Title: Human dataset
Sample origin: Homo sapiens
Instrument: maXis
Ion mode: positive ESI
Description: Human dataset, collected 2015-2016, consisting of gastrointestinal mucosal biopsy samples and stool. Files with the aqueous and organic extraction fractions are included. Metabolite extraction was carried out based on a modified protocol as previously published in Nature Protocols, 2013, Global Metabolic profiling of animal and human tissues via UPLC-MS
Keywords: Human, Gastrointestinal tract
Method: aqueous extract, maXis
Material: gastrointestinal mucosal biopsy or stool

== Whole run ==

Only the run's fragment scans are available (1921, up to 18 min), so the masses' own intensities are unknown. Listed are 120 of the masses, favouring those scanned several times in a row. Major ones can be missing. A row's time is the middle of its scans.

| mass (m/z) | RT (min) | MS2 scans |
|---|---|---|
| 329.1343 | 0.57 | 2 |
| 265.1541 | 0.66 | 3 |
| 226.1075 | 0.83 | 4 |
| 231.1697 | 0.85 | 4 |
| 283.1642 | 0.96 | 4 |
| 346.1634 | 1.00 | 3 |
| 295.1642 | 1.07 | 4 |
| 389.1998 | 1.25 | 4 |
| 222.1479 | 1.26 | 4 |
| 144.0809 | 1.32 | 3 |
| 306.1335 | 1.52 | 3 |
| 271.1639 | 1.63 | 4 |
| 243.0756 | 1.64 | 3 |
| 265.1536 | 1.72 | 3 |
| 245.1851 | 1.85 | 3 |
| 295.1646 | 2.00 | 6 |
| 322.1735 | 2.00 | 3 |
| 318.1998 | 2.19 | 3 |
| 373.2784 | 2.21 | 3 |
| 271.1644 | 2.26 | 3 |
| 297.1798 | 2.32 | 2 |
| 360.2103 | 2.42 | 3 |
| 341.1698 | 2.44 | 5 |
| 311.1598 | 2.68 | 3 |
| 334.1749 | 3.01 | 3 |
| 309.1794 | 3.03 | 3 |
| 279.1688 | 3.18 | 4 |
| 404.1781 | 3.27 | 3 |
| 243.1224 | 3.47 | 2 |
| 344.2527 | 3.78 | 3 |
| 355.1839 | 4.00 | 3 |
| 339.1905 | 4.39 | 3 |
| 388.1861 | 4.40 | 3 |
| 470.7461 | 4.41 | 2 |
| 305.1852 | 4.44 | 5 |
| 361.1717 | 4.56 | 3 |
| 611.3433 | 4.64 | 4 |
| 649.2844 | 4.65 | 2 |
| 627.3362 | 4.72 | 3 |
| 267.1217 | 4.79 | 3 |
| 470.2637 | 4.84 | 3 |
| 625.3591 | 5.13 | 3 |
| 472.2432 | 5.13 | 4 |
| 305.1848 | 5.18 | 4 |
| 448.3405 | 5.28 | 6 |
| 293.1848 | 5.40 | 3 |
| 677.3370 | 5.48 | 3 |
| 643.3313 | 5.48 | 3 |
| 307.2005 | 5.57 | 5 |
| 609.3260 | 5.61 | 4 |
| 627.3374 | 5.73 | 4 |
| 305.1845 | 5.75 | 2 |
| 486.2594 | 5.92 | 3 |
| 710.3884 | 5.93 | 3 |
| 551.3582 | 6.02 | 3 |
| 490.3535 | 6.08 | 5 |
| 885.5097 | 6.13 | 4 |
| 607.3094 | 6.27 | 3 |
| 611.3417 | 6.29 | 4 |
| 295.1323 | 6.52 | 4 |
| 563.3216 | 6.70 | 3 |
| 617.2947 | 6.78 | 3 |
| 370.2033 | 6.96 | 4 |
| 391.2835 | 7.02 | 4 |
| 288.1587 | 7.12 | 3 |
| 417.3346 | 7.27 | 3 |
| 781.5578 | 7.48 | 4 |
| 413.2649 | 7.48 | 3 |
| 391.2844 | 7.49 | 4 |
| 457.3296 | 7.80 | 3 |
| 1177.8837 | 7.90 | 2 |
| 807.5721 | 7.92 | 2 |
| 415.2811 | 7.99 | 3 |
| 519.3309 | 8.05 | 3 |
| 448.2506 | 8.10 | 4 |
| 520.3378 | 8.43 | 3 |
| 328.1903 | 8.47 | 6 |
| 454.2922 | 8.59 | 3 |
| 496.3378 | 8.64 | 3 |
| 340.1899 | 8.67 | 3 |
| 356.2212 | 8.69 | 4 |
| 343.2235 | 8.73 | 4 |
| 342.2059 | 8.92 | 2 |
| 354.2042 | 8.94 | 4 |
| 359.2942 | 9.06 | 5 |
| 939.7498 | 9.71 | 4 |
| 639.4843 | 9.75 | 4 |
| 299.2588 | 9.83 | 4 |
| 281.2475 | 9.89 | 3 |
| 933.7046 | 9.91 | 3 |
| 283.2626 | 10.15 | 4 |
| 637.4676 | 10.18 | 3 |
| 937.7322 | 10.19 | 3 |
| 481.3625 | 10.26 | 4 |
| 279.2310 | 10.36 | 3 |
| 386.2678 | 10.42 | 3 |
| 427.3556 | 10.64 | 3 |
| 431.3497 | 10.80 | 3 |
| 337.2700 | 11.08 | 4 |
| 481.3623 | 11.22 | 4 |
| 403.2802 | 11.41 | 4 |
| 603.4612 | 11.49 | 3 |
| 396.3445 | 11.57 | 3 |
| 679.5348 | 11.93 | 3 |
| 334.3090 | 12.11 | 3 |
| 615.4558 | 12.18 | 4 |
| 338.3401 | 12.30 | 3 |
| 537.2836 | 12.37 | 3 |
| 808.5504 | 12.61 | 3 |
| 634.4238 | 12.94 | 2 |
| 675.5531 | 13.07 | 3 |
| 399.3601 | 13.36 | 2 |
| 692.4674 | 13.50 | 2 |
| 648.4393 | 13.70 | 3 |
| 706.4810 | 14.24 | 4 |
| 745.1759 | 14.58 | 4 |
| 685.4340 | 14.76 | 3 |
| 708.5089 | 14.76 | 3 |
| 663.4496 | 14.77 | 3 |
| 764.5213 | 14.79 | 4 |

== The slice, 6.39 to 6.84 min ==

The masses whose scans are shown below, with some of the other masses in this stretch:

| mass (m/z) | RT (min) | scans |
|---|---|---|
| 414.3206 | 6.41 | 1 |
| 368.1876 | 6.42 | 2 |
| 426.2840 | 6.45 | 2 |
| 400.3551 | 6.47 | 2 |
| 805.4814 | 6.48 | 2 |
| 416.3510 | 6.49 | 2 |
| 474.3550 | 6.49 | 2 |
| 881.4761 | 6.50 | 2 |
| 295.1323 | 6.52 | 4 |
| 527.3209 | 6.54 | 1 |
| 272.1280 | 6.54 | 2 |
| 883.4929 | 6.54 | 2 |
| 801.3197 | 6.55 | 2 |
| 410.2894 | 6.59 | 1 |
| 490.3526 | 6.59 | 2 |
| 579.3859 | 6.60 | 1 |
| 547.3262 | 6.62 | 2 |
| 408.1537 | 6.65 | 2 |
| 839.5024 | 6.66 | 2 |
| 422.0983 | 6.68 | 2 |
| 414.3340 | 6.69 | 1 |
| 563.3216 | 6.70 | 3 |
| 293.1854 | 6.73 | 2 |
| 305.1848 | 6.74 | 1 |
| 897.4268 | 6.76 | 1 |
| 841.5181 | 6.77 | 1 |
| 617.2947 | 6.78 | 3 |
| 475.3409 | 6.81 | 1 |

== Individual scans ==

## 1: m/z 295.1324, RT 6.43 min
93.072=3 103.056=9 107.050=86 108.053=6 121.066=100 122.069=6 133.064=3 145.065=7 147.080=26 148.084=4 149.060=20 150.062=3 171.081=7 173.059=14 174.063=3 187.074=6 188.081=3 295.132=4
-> Ion C19H19O3+, likely [M+H]+ of C19H18O3; structure open. (p = 0.73).
Peaks:
- 295.132 C19H19O3+ precursor
- 187.074 C12H11O2+ loss of C7H8O
- 173.059 C11H9O2+ loss of C8H10O
- 171.081 C12H11O+ loss of C7H8O2
- 149.060 C9H9O2+ loss of C10H10O
- 147.080 C10H11O+ loss of C9H8O2
- 145.065 C10H9O+ loss of C9H10O2
- 121.066 C8H9O+ loss of C11H10O2

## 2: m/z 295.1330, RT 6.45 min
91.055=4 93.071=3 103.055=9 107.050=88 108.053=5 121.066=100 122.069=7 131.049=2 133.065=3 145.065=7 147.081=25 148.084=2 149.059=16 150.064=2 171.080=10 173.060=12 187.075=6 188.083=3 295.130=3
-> Ion C19H19O3+, likely [M+H]+ of C19H18O3; structure open. (p = 0.73).
Peaks:
- 295.130 C19H19O3+ precursor
- 187.075 C12H11O2+ loss of C7H8O
- 173.060 C11H9O2+ loss of C8H10O
- 171.080 C12H11O+ loss of C7H8O2
- 149.059 C9H9O2+ loss of C10H10O
- 147.081 C10H11O+ loss of C9H8O2
- 145.065 C10H9O+ loss of C9H10O2
- 121.066 C8H9O+ loss of C11H10O2
- 103.055 C8H7+ loss of C11H12O3

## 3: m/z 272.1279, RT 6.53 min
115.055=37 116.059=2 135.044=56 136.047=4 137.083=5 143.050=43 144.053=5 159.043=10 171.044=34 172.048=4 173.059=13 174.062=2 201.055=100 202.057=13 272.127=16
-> Putatively Piperyline (C16H17NO3, [M+H]+): O=C(C=CC=Cc1ccc2c(c1)OCO2)N1CCCC1. (Organoheterocyclic compounds / Benzodioxoles).
Peaks:
- 272.127 C16H18NO3+ precursor
- 201.055 C12H9O3+ (piece *C(=O)C=CC=Cc1ccc2c(c1)OCO2)
- 173.059 C11H9O2+ (piece *C=CC=Cc1ccc2c(c1)OCO2)
- 171.044 C11H7O2+ loss of C5H11NO
- 159.043 C10H7O2+ loss of C6H11NO
- 143.050 C10H7O+ loss of C6H11NO2
- 135.044 C8H7O2+ loss of C8H11NO
- 115.055 C9H7+ loss of C7H11NO3

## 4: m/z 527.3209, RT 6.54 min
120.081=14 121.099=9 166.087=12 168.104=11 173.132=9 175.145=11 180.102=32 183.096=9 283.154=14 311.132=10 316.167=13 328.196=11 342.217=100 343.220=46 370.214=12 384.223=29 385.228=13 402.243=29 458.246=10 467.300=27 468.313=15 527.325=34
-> Best ion formula, uncertain: C29H43N4O5+. A better scan would help confirm this. (p = 0.70).
Peaks:
- 527.325 C29H43N4O5+ precursor
- 467.300 C27H39N4O3+ loss of C2H4O2
- 402.243 C27H32NO2+
- 342.217 C20H28N3O2+ loss of C9H15NO3
- 180.102 C10H14NO2+
- 173.132 C13H17+
- 166.087 C9H12NO2+
- 120.081 C8H10N+

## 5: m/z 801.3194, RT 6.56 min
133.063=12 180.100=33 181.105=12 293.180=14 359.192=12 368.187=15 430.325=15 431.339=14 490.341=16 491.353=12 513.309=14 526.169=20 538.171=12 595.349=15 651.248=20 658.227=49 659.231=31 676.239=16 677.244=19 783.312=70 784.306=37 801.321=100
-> Best ion formula, uncertain: C42H46N6NaO9+. (p = 0.57).
Peaks:
- 801.321 C42H46N6NaO9+ precursor
- 783.312 C42H44N6NaO8+ loss of H2O
- 677.244 C37H38N2NaO9+ loss of C5H8N4
- 133.063 C7H10NaO+

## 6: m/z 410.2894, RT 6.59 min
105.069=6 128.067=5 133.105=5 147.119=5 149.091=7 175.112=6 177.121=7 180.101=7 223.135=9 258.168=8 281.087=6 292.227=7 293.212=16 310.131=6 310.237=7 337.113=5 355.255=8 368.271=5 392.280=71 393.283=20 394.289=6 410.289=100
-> Best ion formula, uncertain: C23H40NO5+. (p = 0.89).
Peaks:
- 410.289 C23H40NO5+ precursor
- 392.280 C23H38NO4+ loss of H2O
- 310.237 C18H32NO3+ loss of C5H8O2
- 293.212 C18H29O3+ loss of C5H11NO2
- 292.227 C18H30NO2+ loss of C5H10O3
- 223.135 C16H17N+•
- 180.101 C10H14NO2+
- 175.112 C12H15O+
- 105.069 C8H9+

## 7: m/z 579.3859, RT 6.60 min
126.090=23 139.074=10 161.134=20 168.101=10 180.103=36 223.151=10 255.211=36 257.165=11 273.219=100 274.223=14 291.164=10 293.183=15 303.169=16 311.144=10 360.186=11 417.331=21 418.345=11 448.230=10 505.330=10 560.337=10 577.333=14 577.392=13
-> Unassigned.

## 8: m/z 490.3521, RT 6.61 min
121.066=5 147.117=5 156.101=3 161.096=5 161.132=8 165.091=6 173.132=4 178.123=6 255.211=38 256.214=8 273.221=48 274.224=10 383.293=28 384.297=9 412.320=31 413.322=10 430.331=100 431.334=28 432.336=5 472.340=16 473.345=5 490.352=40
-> Ion C29H48NO5+, likely [M+H]+ of C29H47NO5; structure open. (p = 0.94). Class: Steroids and steroid derivatives.
Candidates for C29H47NO5 [M+H]+, with the chance of each:
- CC(=O)OC1CC(CO)CNC12OC1CC3C4CCC5CC(O)CCC5(C)C4CCC3(C)C1C2C (in silico) (15%)
- CC(=O)OC1CCC2(C)C(CCC3C2CCC2(C)C3CC3OC4(NCC(CO)CC4O)C(C)C32)C1 (in silico) (3%)
- not listed (82%)
Peaks:
- 490.352 C29H48NO5+ precursor
- 472.340 C29H46NO4+ loss of H2O
- 430.331 C27H44NO3+ loss of C2H4O2
- 412.320 C27H42NO2+ loss of C2H6O3
- 383.293 C26H39O2+ loss of C3H9NO3
- 273.221 C19H29O+
- 255.211 C19H27+
- 178.123 C11H16NO+
- 173.132 C13H17+
- 165.091 C10H13O2+
- 161.132 C12H17+
- 161.096 C11H13O+
- 147.117 C11H15+
- 121.066 C8H9O+

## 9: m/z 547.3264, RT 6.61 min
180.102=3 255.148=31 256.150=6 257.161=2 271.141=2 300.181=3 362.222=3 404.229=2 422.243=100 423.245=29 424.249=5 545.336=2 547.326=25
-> Ion C32H43N4O4+, likely [M+H]+ of C32H42N4O4; structure open. (p = 0.80). Class: Tetrapyrroles and derivatives.
Peaks:
- 547.326 C32H43N4O4+ precursor
- 422.243 C25H32N3O3+ loss of C7H11NO
- 255.148 C16H19N2O+

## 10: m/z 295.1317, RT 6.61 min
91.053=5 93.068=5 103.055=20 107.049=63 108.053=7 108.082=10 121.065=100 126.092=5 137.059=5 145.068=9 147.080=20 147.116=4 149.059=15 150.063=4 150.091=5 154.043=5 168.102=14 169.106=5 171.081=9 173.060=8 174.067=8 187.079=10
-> Ion C19H19O3+, likely [M+H]+ of C19H18O3; structure open. (p = 0.70).
Peaks:
- 173.060 C11H9O2+ loss of C8H10O
- 171.081 C12H11O+ loss of C7H8O2
- 149.059 C9H9O2+ loss of C10H10O
- 147.116 C11H15+ loss of C8H4O3
- 147.080 C10H11O+ loss of C9H8O2
- 121.065 C8H9O+ loss of C11H10O2
- 107.049 C7H7O+ loss of C12H12O2
- 103.055 C8H7+ loss of C11H12O3

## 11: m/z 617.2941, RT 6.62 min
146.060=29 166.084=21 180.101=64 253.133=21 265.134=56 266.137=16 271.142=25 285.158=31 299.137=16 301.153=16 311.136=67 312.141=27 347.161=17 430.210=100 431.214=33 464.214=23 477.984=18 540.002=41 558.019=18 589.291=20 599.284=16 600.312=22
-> Ion C34H41N4O7+, likely [M+H]+ of C34H40N4O7; structure open. (p = 0.90).
Candidates for C34H40N4O7 [M+H]+, with the chance of each:
- C=CC1=C(C)C(Cc2[nH]c(C3c4[nH]c(Cc5[nH]c(C=O)c(C)c5CC)c(C)c4C(O)C3C(=O)O)c(CCC(=O)O)c2C)NC1=O (in silico) (11%)
- not listed (89%)
Peaks:
- 599.284 C34H39N4O6+ loss of H2O
- 347.161 C18H23N2O5+
- 301.153 C14H23NO6+•
- 299.137 C14H21NO6+•
- 285.158 C17H21N2O2+
- 271.142 C13H21NO5+•
- 265.134 C17H17N2O+
- 253.133 C16H17N2O+
- 180.101 C8H12N4O+•
- 146.060 C9H8NO+

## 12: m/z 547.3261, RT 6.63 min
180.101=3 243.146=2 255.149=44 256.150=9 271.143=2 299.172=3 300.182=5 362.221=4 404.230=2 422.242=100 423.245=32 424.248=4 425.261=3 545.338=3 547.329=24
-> Ion C32H43N4O4+, likely [M+H]+ of C32H42N4O4; structure open. (p = 0.79). Class: Tetrapyrroles and derivatives.
Peaks:
- 547.329 C32H43N4O4+ precursor
- 422.242 C25H32N3O3+ loss of C7H11NO
- 255.149 C16H19N2O+

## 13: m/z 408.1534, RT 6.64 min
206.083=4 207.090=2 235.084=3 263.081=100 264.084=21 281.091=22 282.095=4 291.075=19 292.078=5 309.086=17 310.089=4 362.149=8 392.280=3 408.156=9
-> Ion C22H22N3O5+, likely [M+H]+ of C22H21N3O5; structure open. (p = 0.92).
Candidates for C22H21N3O5 [M+H]+, with the chance of each:
- CC(C)C(NC(=O)c1cc2c([nH]c3ccccc32)c(-c2ccc(CO)o2)n1)C(=O)O (in silico) (23%)
- not listed (77%)
Peaks:
- 408.156 C22H22N3O5+ precursor
- 362.149 C21H20N3O3+ loss of CH2O2
- 309.086 C17H13N2O4+ loss of C5H9NO
- 291.075 C17H11N2O3+ loss of C5H11NO2
- 281.091 C16H13N2O3+ loss of C6H9NO2
- 263.081 C16H11N2O2+ loss of C6H11NO3

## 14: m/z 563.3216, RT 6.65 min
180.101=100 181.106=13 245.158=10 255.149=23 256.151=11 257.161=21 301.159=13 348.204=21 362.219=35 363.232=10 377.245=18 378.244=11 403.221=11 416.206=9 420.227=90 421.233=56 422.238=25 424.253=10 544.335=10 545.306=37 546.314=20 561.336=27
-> Ion C32H43N4O5+, likely [M+H]+ of C32H42N4O5; structure open. (p = 0.75).
Peaks:
- 424.253 C29H32N2O+•
- 420.227 C25H30N3O3+ loss of C7H13NO2
- 403.221 C22H31N2O5+ loss of C10H12N2
- 378.244 C25H32NO2+ loss of C7H11N3O3
- 377.245 C21H33N2O4+ loss of C11H10N2O
- 363.232 C25H31O2+
- 362.219 C20H30N2O4+•
- 348.204 C19H28N2O4+•
- 301.159 C22H21O+
- 257.161 C11H21N4O3+
- 255.149 C16H19N2O+
- 180.101 C10H14NO2+

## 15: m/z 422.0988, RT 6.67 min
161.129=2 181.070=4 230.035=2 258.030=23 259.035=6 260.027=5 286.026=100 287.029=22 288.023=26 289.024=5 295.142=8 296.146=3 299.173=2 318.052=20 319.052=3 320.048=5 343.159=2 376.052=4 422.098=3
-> Likely O-Des[2-aminoethyl]-O-carboxymethyl dehydroamlodipine, CCOC(=O)c1c(COCC(=O)O)nc(C)c(C(=O)OC)c1-c1ccccc1Cl (C20H20ClNO7, [M+H]+). (p = 0.86). Class: Benzene and substituted derivatives.
Candidates for C20H20ClNO7 [M+H]+, with the chance of each:
- O-Des[2-aminoethyl]-O-carboxymethyl dehydroamlodipine, CCOC(=O)c1c(COCC(=O)O)nc(C)c(C(=O)OC)c1-c1ccccc1Cl (86%)
- not listed (14%)
Peaks:
- 422.098 C20H21ClNO7+ precursor
- 320.048 C19H11ClNO2+
- 318.052 C16H13ClNO4+ loss of C4H8O3
- 286.026 C15H9ClNO3+ loss of C5H12O4
- 258.030 C14H9ClNO2+ loss of C6H12O5
- 181.070 C6H13O6+

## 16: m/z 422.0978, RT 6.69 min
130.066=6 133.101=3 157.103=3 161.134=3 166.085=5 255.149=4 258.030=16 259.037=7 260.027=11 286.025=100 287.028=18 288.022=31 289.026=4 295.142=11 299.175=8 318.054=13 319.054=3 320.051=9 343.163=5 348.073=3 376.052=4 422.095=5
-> Likely O-Des[2-aminoethyl]-O-carboxymethyl dehydroamlodipine, CCOC(=O)c1c(COCC(=O)O)nc(C)c(C(=O)OC)c1-c1ccccc1Cl (C20H20ClNO7, [M+H]+). (p = 0.84). Class: Benzene and substituted derivatives.
Candidates for C20H20ClNO7 [M+H]+, with the chance of each:
- O-Des[2-aminoethyl]-O-carboxymethyl dehydroamlodipine, CCOC(=O)c1c(COCC(=O)O)nc(C)c(C(=O)OC)c1-c1ccccc1Cl (84%)
- not listed (16%)
Peaks:
- 320.051 C12H15ClNO7+ loss of C8H6
- 318.054 C16H13ClNO4+ loss of C4H8O3
- 286.025 C15H9ClNO3+ loss of C5H12O4
- 259.037 C11H12ClO5+ loss of C9H9NO2
- 258.030 C14H9ClNO2+ loss of C6H12O5
- 166.085 C9H12NO2+
- 130.066 C9H8N+

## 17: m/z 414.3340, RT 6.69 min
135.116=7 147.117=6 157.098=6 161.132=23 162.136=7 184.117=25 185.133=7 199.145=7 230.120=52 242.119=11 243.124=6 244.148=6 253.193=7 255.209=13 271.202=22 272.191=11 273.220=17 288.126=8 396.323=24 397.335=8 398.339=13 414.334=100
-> Best ion formula, uncertain: C27H44NO2+. A better scan would help confirm this.

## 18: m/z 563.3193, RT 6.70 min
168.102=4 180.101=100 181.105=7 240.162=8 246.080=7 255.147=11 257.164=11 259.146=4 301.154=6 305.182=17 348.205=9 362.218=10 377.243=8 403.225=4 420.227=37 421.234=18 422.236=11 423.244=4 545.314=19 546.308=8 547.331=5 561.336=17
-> Ion C32H43N4O5+, likely [M+H]+ of C32H42N4O5; structure open. (p = 0.76).
Peaks:
- 545.314 C32H41N4O4+ loss of H2O
- 423.244 C29H31N2O+
- 422.236 C29H30N2O+•
- 421.234 C25H31N3O3+•
- 420.227 C25H30N3O3+ loss of C7H13NO2
- 377.243 C21H33N2O4+ loss of C11H10N2O
- 362.218 C20H30N2O4+•
- 348.205 C22H26N3O+
- 305.182 C12H25N4O5+
- 301.154 C17H21N2O3+
- 257.164 C16H21N2O+
- 255.147 C13H21NO4+•
- 180.101 C10H14NO2+
- 168.102 C9H14NO2+

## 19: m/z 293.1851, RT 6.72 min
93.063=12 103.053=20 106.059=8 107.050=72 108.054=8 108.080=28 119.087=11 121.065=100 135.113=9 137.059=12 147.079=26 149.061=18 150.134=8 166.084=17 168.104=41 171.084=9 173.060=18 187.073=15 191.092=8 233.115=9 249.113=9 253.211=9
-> Ion C16H25N2O3+, likely [M+H]+ of C16H24N2O3; structure open. (p = 0.85).
Peaks:
- 137.059 C8H9O2+ loss of C8H16N2O
- 135.113 C5H15N2O2+ loss of C11H10O
- 121.065 C8H9O+ loss of C8H16N2O2
- 108.080 C7H10N+ loss of C9H15NO3
- 107.050 C7H7O+ loss of C9H18N2O2

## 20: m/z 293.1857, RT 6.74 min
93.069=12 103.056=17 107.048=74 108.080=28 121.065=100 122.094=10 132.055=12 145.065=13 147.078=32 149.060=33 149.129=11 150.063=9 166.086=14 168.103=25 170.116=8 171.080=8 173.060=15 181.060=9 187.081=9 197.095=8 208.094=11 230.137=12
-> Ion C16H25N2O3+, likely [M+H]+ of C16H24N2O3; structure open. (p = 0.78).
Peaks:
- 197.095 C14H13O+
- 181.060 C8H9N2O3+ loss of C8H16
- 168.103 C9H14NO2+ loss of C7H11NO
- 166.086 C9H12NO2+ loss of C7H13NO
- 149.129 C6H17N2O2+ loss of C10H8O
- 149.060 C9H9O2+ loss of C7H16N2O
- 145.065 C10H9O+ loss of C6H16N2O2
- 121.065 C8H9O+ loss of C8H16N2O2
- 108.080 C7H10N+ loss of C9H15NO3
- 107.048 C7H7O+ loss of C9H18N2O2
- 93.069 C7H9+

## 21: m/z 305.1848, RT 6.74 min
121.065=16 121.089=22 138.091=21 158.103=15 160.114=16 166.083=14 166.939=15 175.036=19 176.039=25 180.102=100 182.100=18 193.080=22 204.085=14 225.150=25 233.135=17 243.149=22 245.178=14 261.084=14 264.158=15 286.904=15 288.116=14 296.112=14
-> Best ion formula, uncertain: C17H25N2O3+. Much of the strong signal is not assigned to this ion.

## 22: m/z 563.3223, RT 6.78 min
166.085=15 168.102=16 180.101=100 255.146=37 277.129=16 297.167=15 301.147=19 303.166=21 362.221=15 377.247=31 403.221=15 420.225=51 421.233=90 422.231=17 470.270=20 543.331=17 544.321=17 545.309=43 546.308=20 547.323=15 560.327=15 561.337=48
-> Ion C32H43N4O5+, likely [M+H]+ of C32H42N4O5; structure open. A better scan would help confirm this. (p = 0.72).
Peaks:
- 545.309 C32H41N4O4+ loss of H2O
- 470.270 C31H36NO3+ loss of CH7N3O2
- 422.231 C26H32NO4+ loss of C6H11N3O
- 420.225 C25H30N3O3+ loss of C7H13NO2
- 403.221 C22H31N2O5+ loss of C10H12N2
- 377.247 C26H33O2+ loss of C6H10N4O3
- 362.221 C23H28N3O+
- 303.166 C12H23N4O5+
- 301.147 C21H19NO+•
- 297.167 C14H23N3O4+•
- 277.129 C13H17N4O3+
- 255.146 C11H19N4O3+
- 180.101 C10H14NO2+
- 168.102 C9H14NO2+
- 166.085 C9H12NO2+

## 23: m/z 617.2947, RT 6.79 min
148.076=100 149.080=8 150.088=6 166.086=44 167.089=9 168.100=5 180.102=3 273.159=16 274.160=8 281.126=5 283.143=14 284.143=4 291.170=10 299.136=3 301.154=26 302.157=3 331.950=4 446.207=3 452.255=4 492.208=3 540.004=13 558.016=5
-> Ion C34H41N4O7+, likely [M+H]+ of C34H40N4O7; structure open. A better scan would help confirm this. (p = 0.86).
Peaks:
- 452.255 C26H34N3O4+ loss of C8H7NO3
- 301.154 C17H21N2O3+
- 291.170 C16H23N2O3+
- 283.143 C17H19N2O2+
- 273.159 C16H21N2O2+
- 166.086 C9H12NO2+
- 148.076 C9H10NO+

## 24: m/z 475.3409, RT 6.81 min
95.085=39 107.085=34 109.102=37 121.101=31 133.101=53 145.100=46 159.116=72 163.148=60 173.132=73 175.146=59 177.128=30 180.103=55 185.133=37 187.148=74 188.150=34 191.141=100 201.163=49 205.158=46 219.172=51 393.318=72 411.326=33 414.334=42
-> Ion formula C29H47O5+; adduct and structure open.

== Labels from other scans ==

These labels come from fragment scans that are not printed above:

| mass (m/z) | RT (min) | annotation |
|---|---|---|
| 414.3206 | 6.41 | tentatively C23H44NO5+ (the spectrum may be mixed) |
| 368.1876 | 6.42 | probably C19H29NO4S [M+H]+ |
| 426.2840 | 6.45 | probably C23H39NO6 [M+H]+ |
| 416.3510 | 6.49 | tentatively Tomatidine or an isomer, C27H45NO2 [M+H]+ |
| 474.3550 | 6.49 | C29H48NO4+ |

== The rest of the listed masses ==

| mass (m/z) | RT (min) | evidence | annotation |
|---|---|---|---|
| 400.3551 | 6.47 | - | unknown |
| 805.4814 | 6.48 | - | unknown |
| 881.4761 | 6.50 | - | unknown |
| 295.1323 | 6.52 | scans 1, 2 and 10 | probably C19H18O3 [M+H]+ |
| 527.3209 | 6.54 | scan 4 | tentatively C29H43N4O5+ |
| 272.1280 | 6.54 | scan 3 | putatively Piperyline, C16H17NO3 [M+H]+ |
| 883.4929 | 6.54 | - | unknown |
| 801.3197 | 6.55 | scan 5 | tentatively C42H46N6NaO9+ |
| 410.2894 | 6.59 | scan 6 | tentatively C23H40NO5+ |
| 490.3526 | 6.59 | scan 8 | probably C29H47NO5 [M+H]+ |
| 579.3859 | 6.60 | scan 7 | unknown |
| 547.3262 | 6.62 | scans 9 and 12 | probably C32H42N4O4 [M+H]+ |
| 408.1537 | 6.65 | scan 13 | probably C22H21N3O5 [M+H]+ |
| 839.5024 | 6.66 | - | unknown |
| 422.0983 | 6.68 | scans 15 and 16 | likely O-Des[2-aminoethyl]-O-carboxymethyl dehydroamlodipine, C20H20ClNO7 [M+H]+ |
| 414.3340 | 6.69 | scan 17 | tentatively C27H44NO2+ |
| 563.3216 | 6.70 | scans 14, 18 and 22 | probably C32H42N4O5 [M+H]+ |
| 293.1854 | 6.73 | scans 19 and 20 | probably C16H24N2O3 [M+H]+ |
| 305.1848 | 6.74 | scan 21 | tentatively C17H25N2O3+ (the spectrum may be mixed) |
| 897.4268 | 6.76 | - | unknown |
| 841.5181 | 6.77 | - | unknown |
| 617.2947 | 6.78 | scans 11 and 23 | probably C34H40N4O7 [M+H]+ |
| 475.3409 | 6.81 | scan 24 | probably C29H47O5+ |